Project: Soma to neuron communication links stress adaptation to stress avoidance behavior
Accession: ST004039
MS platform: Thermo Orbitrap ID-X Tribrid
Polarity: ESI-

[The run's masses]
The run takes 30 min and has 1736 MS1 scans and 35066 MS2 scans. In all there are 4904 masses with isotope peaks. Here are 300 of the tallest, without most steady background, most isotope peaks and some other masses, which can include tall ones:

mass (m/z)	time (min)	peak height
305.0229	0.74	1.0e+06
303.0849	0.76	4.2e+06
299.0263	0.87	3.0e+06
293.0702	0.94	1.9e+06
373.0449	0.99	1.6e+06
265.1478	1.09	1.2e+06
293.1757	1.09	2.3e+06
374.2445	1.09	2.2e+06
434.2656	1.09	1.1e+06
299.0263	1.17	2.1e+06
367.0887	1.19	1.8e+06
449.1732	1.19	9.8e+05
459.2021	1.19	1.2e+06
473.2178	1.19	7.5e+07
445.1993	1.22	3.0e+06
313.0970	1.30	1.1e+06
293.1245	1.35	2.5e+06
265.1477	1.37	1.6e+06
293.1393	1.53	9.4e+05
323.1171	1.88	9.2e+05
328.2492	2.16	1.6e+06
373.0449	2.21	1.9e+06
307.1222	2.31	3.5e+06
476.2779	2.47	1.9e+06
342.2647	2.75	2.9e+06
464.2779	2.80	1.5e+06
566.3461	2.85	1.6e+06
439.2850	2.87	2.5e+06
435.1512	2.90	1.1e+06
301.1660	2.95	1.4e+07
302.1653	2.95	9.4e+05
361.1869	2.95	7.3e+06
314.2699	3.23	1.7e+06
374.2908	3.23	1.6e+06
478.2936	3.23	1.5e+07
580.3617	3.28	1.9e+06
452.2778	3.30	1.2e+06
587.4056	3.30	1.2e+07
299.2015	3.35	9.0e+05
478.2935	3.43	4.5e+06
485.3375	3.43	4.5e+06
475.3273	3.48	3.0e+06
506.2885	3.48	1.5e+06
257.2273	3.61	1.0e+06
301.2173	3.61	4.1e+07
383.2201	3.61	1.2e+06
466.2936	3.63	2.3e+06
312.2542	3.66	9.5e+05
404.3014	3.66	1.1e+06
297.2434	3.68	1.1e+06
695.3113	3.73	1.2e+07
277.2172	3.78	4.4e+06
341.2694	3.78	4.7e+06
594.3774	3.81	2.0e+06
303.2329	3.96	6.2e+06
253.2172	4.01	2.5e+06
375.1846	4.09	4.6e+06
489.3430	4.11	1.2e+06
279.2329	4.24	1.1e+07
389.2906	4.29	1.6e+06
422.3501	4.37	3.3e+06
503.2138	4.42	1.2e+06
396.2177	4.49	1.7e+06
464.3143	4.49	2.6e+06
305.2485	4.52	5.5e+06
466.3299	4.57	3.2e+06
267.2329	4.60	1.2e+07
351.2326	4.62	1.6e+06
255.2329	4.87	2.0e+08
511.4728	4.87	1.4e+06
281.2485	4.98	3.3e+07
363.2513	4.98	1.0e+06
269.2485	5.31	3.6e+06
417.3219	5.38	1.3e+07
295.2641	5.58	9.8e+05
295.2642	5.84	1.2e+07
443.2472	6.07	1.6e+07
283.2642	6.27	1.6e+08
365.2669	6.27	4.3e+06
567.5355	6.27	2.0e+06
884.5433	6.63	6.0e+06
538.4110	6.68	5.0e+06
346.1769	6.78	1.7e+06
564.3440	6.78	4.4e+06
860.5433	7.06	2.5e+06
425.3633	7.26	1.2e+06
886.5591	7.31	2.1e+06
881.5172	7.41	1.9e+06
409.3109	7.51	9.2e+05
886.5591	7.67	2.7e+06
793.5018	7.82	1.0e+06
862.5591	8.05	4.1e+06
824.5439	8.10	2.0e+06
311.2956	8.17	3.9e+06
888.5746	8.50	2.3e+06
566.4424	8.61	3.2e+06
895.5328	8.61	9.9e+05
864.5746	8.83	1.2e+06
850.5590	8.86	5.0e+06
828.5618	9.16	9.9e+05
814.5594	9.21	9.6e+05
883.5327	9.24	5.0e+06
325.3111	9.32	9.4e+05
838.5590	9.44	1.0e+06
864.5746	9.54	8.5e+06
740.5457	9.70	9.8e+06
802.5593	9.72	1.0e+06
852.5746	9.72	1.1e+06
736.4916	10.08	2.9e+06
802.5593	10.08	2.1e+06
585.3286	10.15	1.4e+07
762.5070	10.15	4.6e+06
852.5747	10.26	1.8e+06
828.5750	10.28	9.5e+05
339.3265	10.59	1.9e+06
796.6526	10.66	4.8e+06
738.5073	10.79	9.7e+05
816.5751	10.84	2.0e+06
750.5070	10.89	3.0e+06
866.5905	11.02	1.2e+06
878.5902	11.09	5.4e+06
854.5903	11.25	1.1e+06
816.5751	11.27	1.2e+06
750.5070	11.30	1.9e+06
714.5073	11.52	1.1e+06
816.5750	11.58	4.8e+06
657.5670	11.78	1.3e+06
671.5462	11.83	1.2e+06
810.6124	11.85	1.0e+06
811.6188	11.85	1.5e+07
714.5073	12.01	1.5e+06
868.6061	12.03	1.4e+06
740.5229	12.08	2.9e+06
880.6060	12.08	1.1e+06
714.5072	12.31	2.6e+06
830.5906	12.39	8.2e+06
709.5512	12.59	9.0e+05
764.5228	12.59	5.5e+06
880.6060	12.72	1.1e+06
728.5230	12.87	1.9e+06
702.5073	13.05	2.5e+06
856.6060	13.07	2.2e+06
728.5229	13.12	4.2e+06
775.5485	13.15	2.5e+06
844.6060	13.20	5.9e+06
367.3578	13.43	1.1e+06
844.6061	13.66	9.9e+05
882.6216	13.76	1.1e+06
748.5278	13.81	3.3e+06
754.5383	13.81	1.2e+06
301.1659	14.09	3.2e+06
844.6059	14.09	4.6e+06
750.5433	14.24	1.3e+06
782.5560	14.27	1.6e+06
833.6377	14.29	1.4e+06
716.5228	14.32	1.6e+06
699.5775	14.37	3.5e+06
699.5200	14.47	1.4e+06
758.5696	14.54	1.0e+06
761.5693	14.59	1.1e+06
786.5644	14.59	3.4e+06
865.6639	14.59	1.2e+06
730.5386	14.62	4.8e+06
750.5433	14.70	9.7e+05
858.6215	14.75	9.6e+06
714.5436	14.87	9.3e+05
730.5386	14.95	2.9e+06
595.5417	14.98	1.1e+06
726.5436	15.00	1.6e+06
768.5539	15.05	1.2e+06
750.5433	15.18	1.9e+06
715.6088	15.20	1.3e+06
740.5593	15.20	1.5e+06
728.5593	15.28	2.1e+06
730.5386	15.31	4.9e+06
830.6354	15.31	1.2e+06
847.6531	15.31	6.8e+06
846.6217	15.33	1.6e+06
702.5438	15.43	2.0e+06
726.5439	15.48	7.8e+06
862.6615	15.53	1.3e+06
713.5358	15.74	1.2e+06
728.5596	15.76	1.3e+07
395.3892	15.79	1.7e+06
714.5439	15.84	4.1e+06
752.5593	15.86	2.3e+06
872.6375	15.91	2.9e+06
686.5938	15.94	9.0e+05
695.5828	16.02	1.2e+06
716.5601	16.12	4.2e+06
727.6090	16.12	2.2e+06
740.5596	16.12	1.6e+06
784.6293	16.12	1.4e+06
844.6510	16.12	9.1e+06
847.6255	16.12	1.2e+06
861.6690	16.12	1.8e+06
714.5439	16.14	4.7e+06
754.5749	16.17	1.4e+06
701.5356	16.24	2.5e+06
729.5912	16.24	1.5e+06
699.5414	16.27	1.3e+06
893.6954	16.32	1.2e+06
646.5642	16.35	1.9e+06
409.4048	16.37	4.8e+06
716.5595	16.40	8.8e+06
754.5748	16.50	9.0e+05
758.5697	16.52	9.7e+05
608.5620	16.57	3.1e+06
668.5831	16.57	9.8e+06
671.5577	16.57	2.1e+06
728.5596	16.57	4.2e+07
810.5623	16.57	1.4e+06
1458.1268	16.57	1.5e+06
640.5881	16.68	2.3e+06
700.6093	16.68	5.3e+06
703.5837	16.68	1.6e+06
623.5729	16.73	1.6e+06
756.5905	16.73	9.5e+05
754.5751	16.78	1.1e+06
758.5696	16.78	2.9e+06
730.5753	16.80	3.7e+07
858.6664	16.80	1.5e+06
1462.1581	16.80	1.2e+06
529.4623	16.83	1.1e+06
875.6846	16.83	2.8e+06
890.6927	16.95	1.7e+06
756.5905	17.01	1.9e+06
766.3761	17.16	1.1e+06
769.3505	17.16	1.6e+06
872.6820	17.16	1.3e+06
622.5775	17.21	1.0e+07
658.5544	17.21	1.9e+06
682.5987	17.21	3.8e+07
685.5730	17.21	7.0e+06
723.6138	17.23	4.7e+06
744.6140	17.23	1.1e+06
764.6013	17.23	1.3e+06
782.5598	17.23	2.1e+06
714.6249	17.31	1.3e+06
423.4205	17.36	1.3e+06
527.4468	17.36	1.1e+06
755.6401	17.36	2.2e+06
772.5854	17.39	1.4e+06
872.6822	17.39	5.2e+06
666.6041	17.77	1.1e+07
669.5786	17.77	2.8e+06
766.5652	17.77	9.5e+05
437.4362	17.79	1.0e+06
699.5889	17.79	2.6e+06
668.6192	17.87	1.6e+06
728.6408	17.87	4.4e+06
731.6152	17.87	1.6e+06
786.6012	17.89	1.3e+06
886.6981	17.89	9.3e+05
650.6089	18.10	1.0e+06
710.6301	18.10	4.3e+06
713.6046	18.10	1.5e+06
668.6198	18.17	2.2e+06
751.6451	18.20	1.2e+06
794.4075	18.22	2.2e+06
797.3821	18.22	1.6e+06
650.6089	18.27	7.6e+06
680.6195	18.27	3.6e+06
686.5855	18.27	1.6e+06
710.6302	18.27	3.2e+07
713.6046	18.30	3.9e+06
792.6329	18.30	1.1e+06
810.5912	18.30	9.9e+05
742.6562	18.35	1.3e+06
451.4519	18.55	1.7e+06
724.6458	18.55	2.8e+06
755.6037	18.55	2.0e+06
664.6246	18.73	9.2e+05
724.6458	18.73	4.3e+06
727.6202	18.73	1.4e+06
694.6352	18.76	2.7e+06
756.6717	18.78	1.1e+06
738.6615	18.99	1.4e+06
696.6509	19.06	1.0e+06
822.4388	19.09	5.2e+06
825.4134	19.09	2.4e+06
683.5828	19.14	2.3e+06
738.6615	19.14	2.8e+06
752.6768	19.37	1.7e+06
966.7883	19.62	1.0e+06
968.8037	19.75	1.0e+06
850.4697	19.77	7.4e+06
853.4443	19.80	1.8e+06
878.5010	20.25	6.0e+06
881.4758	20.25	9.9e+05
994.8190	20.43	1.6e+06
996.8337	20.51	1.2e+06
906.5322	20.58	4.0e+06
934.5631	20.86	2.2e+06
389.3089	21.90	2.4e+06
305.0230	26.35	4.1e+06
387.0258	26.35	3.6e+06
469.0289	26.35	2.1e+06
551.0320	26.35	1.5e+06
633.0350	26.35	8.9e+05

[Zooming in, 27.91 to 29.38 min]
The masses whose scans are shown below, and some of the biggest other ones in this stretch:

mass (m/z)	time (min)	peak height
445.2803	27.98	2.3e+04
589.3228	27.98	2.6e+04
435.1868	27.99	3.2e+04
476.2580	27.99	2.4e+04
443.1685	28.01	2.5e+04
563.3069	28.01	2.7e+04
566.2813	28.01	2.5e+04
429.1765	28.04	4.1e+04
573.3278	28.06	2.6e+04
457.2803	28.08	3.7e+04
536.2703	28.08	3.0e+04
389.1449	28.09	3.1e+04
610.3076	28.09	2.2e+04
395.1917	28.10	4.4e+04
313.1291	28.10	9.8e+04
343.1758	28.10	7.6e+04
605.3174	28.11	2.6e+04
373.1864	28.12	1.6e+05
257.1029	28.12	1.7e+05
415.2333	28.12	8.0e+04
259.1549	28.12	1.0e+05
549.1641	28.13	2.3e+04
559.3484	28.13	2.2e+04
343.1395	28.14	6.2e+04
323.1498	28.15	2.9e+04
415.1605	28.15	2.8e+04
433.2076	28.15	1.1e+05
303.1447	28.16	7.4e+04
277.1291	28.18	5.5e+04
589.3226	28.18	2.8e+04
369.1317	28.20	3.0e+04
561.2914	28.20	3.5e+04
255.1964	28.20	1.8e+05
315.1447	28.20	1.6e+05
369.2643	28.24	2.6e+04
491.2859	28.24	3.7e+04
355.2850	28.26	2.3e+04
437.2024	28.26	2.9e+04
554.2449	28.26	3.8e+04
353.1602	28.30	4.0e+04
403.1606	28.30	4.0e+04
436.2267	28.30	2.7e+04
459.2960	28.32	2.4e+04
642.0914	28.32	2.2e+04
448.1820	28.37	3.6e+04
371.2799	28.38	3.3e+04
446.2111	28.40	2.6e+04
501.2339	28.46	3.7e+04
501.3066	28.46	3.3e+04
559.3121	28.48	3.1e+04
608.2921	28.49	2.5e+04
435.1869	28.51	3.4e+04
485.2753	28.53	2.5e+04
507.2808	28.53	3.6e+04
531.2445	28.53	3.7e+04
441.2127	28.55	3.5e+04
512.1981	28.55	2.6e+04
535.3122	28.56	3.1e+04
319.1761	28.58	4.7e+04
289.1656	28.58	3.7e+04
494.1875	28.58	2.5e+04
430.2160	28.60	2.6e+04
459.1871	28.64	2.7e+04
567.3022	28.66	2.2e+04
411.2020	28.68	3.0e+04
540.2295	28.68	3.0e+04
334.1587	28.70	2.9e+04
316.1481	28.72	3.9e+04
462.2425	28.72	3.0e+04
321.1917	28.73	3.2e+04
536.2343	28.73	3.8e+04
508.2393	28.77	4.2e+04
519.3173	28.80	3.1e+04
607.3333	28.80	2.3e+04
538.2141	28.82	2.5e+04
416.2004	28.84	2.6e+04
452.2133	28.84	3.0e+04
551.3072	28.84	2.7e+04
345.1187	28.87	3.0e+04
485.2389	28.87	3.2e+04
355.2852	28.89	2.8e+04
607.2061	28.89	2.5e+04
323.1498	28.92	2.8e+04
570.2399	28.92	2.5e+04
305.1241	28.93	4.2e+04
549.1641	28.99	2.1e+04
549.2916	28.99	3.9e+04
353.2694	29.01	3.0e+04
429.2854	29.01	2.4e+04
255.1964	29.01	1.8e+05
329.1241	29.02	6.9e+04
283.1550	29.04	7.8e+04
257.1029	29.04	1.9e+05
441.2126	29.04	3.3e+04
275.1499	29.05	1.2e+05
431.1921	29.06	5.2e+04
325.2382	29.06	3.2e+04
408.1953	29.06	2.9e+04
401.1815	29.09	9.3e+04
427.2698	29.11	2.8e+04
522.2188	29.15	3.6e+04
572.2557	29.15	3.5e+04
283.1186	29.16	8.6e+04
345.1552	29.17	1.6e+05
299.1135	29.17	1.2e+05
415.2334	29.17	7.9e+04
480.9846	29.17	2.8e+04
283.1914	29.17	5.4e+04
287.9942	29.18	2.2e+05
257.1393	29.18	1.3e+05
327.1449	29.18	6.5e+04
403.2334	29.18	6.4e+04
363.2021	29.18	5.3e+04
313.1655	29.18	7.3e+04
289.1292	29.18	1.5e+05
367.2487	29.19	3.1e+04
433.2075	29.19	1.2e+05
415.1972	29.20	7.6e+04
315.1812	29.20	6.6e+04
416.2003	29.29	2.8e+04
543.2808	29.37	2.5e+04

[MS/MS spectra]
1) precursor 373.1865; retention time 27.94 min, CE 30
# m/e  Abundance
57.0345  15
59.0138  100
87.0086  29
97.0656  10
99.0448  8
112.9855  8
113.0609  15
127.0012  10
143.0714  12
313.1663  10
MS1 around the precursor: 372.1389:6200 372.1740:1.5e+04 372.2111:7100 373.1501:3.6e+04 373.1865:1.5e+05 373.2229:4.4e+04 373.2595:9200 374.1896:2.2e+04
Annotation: Ion formula C18H29O8-; adduct and structure open.
Annotated peaks: 313.1663 = C16H25O6- loss of C2H4O2 | 143.0714 = C7H11O3- | 113.0609 = C6H9O2- | 99.0448 = C5H7O2- | 97.0656 = C6H9O- | 87.0086 = C3H3O3- | 59.0138 = C2H3O2- | 57.0345 = C3H5O-

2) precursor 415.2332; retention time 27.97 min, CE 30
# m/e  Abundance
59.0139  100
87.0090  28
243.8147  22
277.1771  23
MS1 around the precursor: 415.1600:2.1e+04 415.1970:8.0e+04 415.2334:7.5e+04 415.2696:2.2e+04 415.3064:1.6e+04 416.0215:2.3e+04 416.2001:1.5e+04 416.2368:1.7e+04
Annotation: Ion formula C21H35O8-; adduct and structure open.
Annotated peaks: 87.0090 = C3H3O3- | 59.0139 = C2H3O2-

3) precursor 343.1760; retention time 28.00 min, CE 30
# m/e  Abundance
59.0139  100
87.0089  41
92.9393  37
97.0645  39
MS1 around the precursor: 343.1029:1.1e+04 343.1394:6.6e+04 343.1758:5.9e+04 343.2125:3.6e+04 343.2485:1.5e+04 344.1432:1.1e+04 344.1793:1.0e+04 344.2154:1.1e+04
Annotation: Ion formula C17H27O7-; adduct and structure open.
Annotated peaks: 87.0089 = C3H3O3- | 59.0139 = C2H3O2-

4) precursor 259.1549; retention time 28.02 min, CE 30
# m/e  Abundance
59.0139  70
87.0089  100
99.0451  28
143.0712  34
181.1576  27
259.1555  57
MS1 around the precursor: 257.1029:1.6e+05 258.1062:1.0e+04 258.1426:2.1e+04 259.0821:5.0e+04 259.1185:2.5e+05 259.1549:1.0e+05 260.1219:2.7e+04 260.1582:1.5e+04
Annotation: Ion formula C13H23O5-; adduct and structure open.
Annotated peaks: 259.1555 = precursor | 143.0712 = C7H11O3- loss of C6H12O2 | 99.0451 = C5H7O2- loss of C8H16O3 | 87.0089 = C3H3O3- loss of C10H20O2 | 59.0139 = C2H3O2-

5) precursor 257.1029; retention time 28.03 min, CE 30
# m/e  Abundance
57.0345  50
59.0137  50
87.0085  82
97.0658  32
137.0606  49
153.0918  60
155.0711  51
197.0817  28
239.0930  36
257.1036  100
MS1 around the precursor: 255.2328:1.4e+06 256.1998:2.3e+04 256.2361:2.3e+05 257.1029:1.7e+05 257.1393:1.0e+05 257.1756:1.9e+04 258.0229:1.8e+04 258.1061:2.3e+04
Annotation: Ion formula C12H17O6-; adduct and structure open.
Annotated peaks: 257.1036 = precursor | 239.0930 = C12H15O5- loss of H2O | 197.0817 = C10H13O4- loss of C2H4O2 | 155.0711 = C8H11O3- loss of C4H6O3 | 153.0918 = C9H13O2- loss of C3H4O4 | 137.0606 = C8H9O2- loss of C4H8O4 | 97.0658 = C6H9O- loss of C6H8O5 | 87.0085 = C3H3O3- loss of C9H14O3 | 59.0137 = C2H3O2- loss of C10H14O4 | 57.0345 = C3H5O-

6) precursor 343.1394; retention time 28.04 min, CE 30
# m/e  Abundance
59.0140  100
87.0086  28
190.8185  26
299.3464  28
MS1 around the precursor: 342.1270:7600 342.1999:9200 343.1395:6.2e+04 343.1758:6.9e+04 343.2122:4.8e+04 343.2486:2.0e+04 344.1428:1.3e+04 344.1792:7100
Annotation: Ion formula C16H23O8-; adduct and structure open.
Annotated peaks: 87.0086 = C3H3O3- | 59.0140 = C2H3O2-

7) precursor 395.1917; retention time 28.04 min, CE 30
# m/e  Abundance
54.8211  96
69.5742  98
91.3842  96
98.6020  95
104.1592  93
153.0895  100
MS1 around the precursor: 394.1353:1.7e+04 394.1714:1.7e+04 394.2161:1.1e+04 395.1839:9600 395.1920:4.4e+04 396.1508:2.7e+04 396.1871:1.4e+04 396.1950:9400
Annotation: Ion formula probably C17H31O10-. This ion alone may not settle the call. Some main peaks are unassigned, so the spectrum may be mixed.

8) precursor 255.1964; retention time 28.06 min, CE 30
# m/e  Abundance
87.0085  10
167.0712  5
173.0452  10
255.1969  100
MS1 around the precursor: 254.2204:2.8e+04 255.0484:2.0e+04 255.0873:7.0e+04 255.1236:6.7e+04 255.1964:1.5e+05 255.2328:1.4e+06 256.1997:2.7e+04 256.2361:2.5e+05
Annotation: Ion formula probably C15H27O3-. A better scan would help confirm this. The spectrum may be mixed.

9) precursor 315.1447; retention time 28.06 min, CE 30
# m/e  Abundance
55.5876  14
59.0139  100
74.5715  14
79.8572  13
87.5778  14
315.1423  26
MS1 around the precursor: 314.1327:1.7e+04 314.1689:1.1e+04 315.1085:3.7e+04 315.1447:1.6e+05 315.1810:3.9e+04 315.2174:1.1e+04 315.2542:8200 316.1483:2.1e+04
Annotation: Ion formula C15H23O7-; adduct and structure open. A better scan would help confirm this.
Annotated peaks: 315.1423 = precursor | 59.0139 = C2H3O2-

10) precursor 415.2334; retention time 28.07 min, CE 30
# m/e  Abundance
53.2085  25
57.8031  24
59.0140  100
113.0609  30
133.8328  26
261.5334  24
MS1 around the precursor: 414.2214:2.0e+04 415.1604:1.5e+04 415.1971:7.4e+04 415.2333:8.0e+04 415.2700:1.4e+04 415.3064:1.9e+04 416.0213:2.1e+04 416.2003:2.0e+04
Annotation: Ion formula C21H35O8-; adduct and structure open. The spectrum may be mixed.
Annotated peaks: 113.0609 = C6H9O2- | 59.0140 = C2H3O2-

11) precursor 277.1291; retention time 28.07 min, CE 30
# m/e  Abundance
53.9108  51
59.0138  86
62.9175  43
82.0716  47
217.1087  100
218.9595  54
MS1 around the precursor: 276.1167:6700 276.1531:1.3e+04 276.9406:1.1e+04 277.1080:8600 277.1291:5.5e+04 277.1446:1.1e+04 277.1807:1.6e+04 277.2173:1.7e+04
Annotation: Ion formula C12H21O7-; adduct and structure open. A better scan would help confirm this. The spectrum may be mixed.

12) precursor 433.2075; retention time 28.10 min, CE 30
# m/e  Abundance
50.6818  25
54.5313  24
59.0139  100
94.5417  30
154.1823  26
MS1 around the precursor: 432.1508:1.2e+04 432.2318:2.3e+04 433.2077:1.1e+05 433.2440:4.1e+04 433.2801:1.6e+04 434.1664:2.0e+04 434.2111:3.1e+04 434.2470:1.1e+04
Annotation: Ion formula probably C20H33O10-. A better scan would help confirm this. Some main peaks are unassigned, so the spectrum may be mixed.

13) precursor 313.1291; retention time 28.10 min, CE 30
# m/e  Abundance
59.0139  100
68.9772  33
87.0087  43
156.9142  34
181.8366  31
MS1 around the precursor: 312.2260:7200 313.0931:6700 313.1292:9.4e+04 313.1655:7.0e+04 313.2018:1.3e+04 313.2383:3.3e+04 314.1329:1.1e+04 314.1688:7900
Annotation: Ion formula probably C15H21O7-. The spectrum may be mixed.
Annotated peaks: 87.0087 = C3H3O3- | 59.0139 = C2H3O2-

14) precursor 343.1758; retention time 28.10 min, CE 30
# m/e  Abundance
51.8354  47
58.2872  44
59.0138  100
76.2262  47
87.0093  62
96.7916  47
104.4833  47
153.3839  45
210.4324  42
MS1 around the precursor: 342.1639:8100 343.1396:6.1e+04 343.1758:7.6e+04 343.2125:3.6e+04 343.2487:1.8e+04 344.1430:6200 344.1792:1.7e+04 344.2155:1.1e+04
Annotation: Ion formula C17H27O7-; adduct and structure open. Some main peaks are unassigned, so the spectrum may be mixed. The spectrum may be mixed.

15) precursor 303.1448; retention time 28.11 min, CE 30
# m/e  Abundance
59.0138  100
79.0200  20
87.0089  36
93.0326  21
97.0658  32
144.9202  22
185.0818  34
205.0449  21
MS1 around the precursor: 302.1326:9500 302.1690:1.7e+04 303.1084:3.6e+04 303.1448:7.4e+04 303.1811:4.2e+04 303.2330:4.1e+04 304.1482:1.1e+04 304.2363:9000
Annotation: Ion formula probably C14H23O7-. The spectrum may be mixed.
Annotated peaks: 185.0818 = C9H13O4- loss of C5H10O3 | 97.0658 = C6H9O- | 87.0089 = C3H3O3- | 59.0138 = C2H3O2-

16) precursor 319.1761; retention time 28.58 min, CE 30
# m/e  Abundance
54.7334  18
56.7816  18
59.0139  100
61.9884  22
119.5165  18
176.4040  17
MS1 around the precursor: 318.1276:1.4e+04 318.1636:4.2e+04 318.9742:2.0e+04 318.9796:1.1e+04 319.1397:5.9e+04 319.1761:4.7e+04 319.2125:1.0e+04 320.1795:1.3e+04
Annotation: Ion formula probably C15H27O7-. The spectrum may be mixed.
Annotated peaks: 59.0139 = C2H3O2-

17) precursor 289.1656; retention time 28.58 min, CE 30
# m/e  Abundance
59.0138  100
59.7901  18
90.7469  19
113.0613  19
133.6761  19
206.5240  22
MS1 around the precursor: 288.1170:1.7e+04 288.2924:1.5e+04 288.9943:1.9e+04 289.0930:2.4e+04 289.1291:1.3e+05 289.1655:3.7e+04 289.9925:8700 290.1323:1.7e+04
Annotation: Likely formula C14H26O6 ([M-H]-, ion C14H25O6-). A better scan would help confirm this. The spectrum may be mixed.
Annotated peaks: 113.0613 = C6H9O2- loss of C8H16O4 | 59.0138 = C2H3O2-

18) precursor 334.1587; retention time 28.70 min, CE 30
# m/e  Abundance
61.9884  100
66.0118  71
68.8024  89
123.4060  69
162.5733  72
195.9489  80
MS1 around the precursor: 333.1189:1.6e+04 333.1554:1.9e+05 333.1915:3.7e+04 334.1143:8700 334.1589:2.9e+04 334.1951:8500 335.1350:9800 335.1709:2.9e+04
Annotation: Ion formula probably C15H25O8-. What was isolated is the M+1 isotope of that ion.

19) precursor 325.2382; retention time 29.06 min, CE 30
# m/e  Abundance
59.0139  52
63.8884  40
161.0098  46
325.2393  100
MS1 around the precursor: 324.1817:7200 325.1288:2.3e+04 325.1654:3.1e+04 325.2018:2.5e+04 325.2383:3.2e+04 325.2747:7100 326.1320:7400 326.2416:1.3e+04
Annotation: Ion formula probably C19H33O4-. The spectrum may be mixed.

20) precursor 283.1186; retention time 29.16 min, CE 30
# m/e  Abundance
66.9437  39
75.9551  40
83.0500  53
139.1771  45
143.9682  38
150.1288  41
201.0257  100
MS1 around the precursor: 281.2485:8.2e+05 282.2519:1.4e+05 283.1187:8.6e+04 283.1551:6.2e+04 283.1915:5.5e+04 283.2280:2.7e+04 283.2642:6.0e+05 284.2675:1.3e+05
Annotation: Ion formula C14H19O6-; adduct and structure open. A better scan would help confirm this. The spectrum may be mixed.

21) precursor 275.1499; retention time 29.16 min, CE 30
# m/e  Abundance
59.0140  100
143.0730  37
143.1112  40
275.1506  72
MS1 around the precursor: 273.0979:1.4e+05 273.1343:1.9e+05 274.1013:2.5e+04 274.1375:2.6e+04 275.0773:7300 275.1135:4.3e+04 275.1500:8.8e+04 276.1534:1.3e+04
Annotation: Likely formula C13H24O6 ([M-H]-, ion C13H23O6-).
Annotated peaks: 275.1506 = precursor | 59.0140 = C2H3O2-

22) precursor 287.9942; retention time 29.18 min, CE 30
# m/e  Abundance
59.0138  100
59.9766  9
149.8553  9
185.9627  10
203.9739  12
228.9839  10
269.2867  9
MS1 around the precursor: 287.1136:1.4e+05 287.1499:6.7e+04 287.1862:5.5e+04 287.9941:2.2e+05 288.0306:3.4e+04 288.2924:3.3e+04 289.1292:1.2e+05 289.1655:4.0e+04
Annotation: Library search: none. Formula candidates: C8H8N3O5P2-, score 0.47; C6H11NO8PS-, score 0.11.

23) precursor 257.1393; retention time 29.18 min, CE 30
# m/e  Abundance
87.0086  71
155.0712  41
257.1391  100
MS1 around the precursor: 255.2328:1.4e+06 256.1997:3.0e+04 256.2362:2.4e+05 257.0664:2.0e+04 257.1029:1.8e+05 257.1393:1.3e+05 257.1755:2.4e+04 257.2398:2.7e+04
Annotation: Ion formula C13H21O5-; adduct and structure open. A better scan would help confirm this. The spectrum may be mixed.
Annotated peaks: 257.1391 = precursor | 155.0712 = C8H11O3- loss of C5H10O2 | 87.0086 = C3H3O3- loss of C10H18O2

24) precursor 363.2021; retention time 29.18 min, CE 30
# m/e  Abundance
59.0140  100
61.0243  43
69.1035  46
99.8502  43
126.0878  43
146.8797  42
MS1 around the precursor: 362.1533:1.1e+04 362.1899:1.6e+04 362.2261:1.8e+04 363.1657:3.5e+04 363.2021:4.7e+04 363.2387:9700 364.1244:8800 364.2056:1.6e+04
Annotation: Ion formula probably C17H31O8-. Some main peaks are unassigned, so the spectrum may be mixed. The spectrum may be mixed.

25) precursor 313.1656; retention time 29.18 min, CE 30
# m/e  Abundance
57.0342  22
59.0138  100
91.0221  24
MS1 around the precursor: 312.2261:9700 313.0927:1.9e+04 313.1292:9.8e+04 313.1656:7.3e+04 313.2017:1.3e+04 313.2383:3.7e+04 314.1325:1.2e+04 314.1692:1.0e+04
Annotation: Ion formula probably C16H25O6-. A better scan would help confirm this. The spectrum may be mixed.
Annotated peaks: 59.0138 = C2H3O2- | 57.0342 = C3H5O-

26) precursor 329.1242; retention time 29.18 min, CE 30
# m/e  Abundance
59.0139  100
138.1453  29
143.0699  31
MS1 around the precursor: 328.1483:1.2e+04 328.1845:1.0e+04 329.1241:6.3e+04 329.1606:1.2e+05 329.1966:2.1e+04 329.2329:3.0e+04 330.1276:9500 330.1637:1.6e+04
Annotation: Ion formula probably C15H21O8-. A better scan would help confirm this. The spectrum may be mixed.
Annotated peaks: 59.0139 = C2H3O2-

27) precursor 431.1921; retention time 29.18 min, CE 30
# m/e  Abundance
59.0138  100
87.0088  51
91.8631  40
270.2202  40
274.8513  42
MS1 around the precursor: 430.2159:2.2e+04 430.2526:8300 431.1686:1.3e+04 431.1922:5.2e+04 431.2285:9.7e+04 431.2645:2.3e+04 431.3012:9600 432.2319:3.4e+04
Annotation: Ion formula probably C20H31O10-. The spectrum may be mixed.
Annotated peaks: 87.0088 = C3H3O3- | 59.0138 = C2H3O2-

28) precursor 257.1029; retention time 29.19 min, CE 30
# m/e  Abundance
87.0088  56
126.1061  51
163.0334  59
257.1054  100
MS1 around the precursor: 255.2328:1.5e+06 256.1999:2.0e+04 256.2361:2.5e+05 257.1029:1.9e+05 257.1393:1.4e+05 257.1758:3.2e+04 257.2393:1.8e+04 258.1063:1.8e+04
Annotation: Ion formula C12H17O6-; adduct and structure open. A better scan would help confirm this. The spectrum may be mixed.

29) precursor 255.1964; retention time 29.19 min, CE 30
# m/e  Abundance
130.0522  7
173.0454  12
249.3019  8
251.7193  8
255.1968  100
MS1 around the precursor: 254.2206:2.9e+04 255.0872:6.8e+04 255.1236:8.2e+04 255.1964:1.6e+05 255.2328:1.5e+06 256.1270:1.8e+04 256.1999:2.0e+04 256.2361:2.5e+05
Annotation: Ion formula probably C15H27O3-. The spectrum may be mixed.

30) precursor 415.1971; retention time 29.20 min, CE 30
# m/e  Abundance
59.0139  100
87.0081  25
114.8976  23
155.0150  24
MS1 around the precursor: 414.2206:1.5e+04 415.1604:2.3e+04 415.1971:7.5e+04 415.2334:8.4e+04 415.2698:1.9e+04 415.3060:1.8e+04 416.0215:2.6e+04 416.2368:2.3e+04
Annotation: Ion formula probably C20H31O9-. The spectrum may be mixed.
Annotated peaks: 87.0081 = C3H3O3- | 59.0139 = C2H3O2-

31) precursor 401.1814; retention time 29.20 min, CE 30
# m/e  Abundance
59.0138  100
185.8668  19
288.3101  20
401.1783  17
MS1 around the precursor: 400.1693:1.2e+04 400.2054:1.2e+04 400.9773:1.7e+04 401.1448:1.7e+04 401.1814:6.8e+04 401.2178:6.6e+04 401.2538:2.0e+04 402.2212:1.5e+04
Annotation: Ion formula probably C19H29O9-. The spectrum may be mixed.
Annotated peaks: 401.1783 = precursor | 59.0138 = C2H3O2-

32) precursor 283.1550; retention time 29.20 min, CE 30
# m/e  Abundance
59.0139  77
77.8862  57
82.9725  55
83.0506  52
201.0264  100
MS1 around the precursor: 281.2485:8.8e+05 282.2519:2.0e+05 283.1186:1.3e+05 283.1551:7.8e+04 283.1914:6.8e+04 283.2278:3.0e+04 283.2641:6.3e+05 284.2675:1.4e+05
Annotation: Ion formula probably C15H23O5-. The spectrum may be mixed.

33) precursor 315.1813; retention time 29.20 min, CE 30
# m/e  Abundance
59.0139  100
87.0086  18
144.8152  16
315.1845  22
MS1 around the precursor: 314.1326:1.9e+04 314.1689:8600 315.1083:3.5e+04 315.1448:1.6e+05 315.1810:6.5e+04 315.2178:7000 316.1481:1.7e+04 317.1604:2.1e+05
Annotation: Ion formula probably C16H27O6-. The spectrum may be mixed.
Annotated peaks: 315.1845 = precursor | 87.0086 = C3H3O3- | 59.0139 = C2H3O2-

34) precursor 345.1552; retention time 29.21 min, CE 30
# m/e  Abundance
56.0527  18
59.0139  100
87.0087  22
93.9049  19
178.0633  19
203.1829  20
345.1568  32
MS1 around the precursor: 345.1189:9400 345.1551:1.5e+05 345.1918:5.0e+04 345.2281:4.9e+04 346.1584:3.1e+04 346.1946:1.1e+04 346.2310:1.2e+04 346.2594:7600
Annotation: Ion formula probably C16H25O8-.
Annotated peaks: 345.1568 = precursor | 178.0633 = C10H10O3-• | 87.0087 = C3H3O3- | 59.0139 = C2H3O2-

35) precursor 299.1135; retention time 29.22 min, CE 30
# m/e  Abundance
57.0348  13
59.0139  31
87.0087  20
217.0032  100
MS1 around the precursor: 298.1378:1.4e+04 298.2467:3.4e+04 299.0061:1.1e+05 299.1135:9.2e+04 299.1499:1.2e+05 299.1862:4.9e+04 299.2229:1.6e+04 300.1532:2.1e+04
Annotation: Ion formula probably C14H19O7-. This ion alone may not settle the call. The spectrum may be mixed.

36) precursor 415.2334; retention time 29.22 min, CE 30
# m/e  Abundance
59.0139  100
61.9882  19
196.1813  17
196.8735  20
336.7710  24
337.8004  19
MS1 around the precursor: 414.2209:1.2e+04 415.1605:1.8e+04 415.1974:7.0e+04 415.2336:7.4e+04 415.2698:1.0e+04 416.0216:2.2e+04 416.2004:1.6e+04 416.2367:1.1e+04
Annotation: Ion formula probably C21H35O8-. The spectrum may be mixed.
Annotated peaks: 59.0139 = C2H3O2-

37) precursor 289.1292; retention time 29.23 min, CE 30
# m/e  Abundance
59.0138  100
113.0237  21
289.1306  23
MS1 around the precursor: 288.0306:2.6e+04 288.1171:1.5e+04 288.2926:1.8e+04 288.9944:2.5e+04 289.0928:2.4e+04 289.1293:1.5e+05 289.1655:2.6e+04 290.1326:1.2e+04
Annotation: Ion formula C13H21O7-; adduct and structure open. A better scan would help confirm this.
Annotated peaks: 289.1306 = precursor | 113.0237 = C5H5O3- loss of C8H16O4 | 59.0138 = C2H3O2-

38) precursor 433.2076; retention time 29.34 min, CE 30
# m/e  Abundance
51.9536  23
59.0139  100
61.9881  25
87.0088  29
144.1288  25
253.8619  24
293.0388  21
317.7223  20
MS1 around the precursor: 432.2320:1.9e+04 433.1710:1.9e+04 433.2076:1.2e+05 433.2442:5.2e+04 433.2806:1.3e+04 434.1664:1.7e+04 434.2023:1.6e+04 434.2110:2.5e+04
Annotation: Ion formula probably C20H33O10-. Some main peaks are unassigned, so the spectrum may be mixed.

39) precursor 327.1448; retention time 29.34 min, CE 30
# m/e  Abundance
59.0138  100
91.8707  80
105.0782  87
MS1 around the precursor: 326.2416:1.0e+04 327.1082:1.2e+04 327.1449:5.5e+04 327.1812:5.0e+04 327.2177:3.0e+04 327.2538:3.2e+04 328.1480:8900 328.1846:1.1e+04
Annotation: Ion formula probably C16H23O7-. The spectrum may be mixed.

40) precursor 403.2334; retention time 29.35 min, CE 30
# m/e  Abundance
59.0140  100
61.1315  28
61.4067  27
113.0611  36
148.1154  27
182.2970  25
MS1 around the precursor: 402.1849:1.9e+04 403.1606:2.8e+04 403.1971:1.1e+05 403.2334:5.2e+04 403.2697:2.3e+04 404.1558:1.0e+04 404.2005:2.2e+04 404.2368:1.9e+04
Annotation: Ion formula C20H35O8-; adduct and structure open. The spectrum may be mixed.
Annotated peaks: 113.0611 = C6H9O2- | 59.0140 = C2H3O2-

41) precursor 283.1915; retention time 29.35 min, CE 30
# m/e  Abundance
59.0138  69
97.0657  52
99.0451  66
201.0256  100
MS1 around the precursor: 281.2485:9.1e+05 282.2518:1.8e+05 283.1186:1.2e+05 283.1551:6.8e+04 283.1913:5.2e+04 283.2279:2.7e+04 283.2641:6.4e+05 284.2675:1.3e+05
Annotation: Ion formula C16H27O4-; adduct and structure open. A better scan would help confirm this. The spectrum may be mixed.
Annotated peaks: 99.0451 = C5H7O2- loss of C11H20O2 | 97.0657 = C6H9O- loss of C10H18O3 | 59.0138 = C2H3O2-

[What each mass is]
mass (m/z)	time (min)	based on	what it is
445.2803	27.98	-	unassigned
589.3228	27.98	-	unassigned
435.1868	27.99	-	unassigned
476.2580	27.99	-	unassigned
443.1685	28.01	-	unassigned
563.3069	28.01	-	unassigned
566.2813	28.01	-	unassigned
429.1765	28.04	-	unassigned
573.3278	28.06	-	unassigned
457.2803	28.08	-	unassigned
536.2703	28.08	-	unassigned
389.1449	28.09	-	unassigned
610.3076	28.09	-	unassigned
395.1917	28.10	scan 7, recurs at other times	tentatively C17H31O10- (the spectrum may be mixed) (perhaps background, or a peak's tail)
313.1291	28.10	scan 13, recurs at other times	tentatively C15H21O7- (the spectrum may be mixed) (perhaps background, or a peak's tail)
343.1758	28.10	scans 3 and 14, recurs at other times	C17H27O7- (perhaps background, or a peak's tail)
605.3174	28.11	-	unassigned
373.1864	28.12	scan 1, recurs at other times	C18H29O8- (perhaps background, or a peak's tail)
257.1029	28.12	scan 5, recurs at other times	C12H17O6- (perhaps background, or a peak's tail)
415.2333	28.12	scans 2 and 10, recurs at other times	C21H35O8- (perhaps background, or a peak's tail)
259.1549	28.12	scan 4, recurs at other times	C13H23O5- (perhaps background, or a peak's tail)
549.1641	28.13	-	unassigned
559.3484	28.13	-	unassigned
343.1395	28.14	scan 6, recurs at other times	C16H23O8- (perhaps background, or a peak's tail)
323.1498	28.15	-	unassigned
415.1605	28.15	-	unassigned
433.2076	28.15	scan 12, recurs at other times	tentatively C20H33O10- (the spectrum may be mixed) (perhaps background, or a peak's tail)
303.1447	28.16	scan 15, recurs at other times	tentatively C14H23O7- (the spectrum may be mixed) (perhaps background, or a peak's tail)
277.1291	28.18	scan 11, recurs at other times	probably C12H21O7- (the spectrum may be mixed) (perhaps background, or a peak's tail)
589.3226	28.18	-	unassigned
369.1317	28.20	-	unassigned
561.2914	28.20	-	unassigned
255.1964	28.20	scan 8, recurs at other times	tentatively C15H27O3- (the spectrum may be mixed) (perhaps background, or a peak's tail)
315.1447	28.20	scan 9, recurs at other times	probably C15H23O7- (perhaps background, or a peak's tail)
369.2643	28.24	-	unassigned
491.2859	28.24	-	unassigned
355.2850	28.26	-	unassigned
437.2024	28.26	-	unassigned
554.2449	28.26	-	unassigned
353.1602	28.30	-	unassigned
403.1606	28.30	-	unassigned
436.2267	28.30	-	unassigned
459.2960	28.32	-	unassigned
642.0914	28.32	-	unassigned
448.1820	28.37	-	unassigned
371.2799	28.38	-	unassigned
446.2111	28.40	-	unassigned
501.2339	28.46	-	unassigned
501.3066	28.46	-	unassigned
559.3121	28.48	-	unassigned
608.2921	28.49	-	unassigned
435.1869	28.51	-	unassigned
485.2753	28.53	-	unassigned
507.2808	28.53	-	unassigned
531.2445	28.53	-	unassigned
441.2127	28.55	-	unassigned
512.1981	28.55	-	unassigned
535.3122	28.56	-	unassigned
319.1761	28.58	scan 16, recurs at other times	tentatively C15H27O7- (the spectrum may be mixed) (perhaps background, or a peak's tail)
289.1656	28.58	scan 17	probably C14H26O6 [M-H]- (the spectrum may be mixed)
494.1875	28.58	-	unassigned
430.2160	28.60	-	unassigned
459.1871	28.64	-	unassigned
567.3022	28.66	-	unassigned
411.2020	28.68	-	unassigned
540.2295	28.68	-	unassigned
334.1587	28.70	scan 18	perhaps an isotope peak of C15H25O8-
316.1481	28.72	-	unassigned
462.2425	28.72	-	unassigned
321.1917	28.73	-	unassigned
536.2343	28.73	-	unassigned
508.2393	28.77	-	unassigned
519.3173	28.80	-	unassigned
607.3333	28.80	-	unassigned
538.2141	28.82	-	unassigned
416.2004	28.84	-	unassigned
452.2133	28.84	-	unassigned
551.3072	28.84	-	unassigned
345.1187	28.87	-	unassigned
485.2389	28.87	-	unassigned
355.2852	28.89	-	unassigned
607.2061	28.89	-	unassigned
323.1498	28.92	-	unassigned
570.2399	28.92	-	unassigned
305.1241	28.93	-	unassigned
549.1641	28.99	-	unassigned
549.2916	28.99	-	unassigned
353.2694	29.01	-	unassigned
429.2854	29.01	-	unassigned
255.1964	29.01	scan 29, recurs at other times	tentatively C15H27O3- (the spectrum may be mixed) (perhaps background, or a peak's tail)
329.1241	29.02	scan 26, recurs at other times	tentatively C15H21O8- (the spectrum may be mixed) (perhaps background, or a peak's tail)
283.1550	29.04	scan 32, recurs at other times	tentatively C15H23O5- (the spectrum may be mixed) (perhaps background, or a peak's tail)
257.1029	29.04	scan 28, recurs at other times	probably C12H17O6- (the spectrum may be mixed) (perhaps background, or a peak's tail)
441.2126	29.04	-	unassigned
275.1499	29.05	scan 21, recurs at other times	probably C13H24O6 [M-H]- (perhaps background, or a peak's tail)
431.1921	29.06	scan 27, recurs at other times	tentatively C20H31O10- (the spectrum may be mixed) (perhaps background, or a peak's tail)
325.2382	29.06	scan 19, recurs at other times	tentatively C19H33O4- (the spectrum may be mixed) (perhaps background, or a peak's tail)
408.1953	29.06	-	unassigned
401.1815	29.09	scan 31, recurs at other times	tentatively C19H29O9- (the spectrum may be mixed) (perhaps background, or a peak's tail)
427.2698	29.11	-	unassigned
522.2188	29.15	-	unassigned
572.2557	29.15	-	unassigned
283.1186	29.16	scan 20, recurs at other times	probably C14H19O6- (the spectrum may be mixed) (perhaps background, or a peak's tail)
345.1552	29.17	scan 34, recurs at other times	tentatively C16H25O8- (perhaps background, or a peak's tail)
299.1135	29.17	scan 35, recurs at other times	tentatively C14H19O7- (the spectrum may be mixed) (perhaps background, or a peak's tail)
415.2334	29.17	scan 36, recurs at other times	tentatively C21H35O8- (the spectrum may be mixed) (perhaps background, or a peak's tail)
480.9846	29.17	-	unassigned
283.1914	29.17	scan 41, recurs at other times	probably C16H27O4- (the spectrum may be mixed) (perhaps background, or a peak's tail)
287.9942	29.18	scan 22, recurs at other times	unassigned (perhaps background, or a peak's tail)
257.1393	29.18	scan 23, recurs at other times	probably C13H21O5- (the spectrum may be mixed) (perhaps background, or a peak's tail)
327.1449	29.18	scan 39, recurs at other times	tentatively C16H23O7- (the spectrum may be mixed) (perhaps background, or a peak's tail)
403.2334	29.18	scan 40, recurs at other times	C20H35O8- (the spectrum may be mixed) (perhaps background, or a peak's tail)
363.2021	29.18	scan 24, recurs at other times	tentatively C17H31O8- (the spectrum may be mixed) (perhaps background, or a peak's tail)
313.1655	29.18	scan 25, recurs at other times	tentatively C16H25O6- (the spectrum may be mixed) (perhaps background, or a peak's tail)
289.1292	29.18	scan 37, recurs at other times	probably C13H21O7- (perhaps background, or a peak's tail)
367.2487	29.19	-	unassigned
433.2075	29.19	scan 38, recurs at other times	tentatively C20H33O10- (the spectrum may be mixed) (perhaps background, or a peak's tail)
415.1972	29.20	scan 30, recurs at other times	tentatively C20H31O9- (the spectrum may be mixed) (perhaps background, or a peak's tail)
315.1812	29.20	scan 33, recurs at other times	tentatively C16H27O6- (the spectrum may be mixed) (perhaps background, or a peak's tail)
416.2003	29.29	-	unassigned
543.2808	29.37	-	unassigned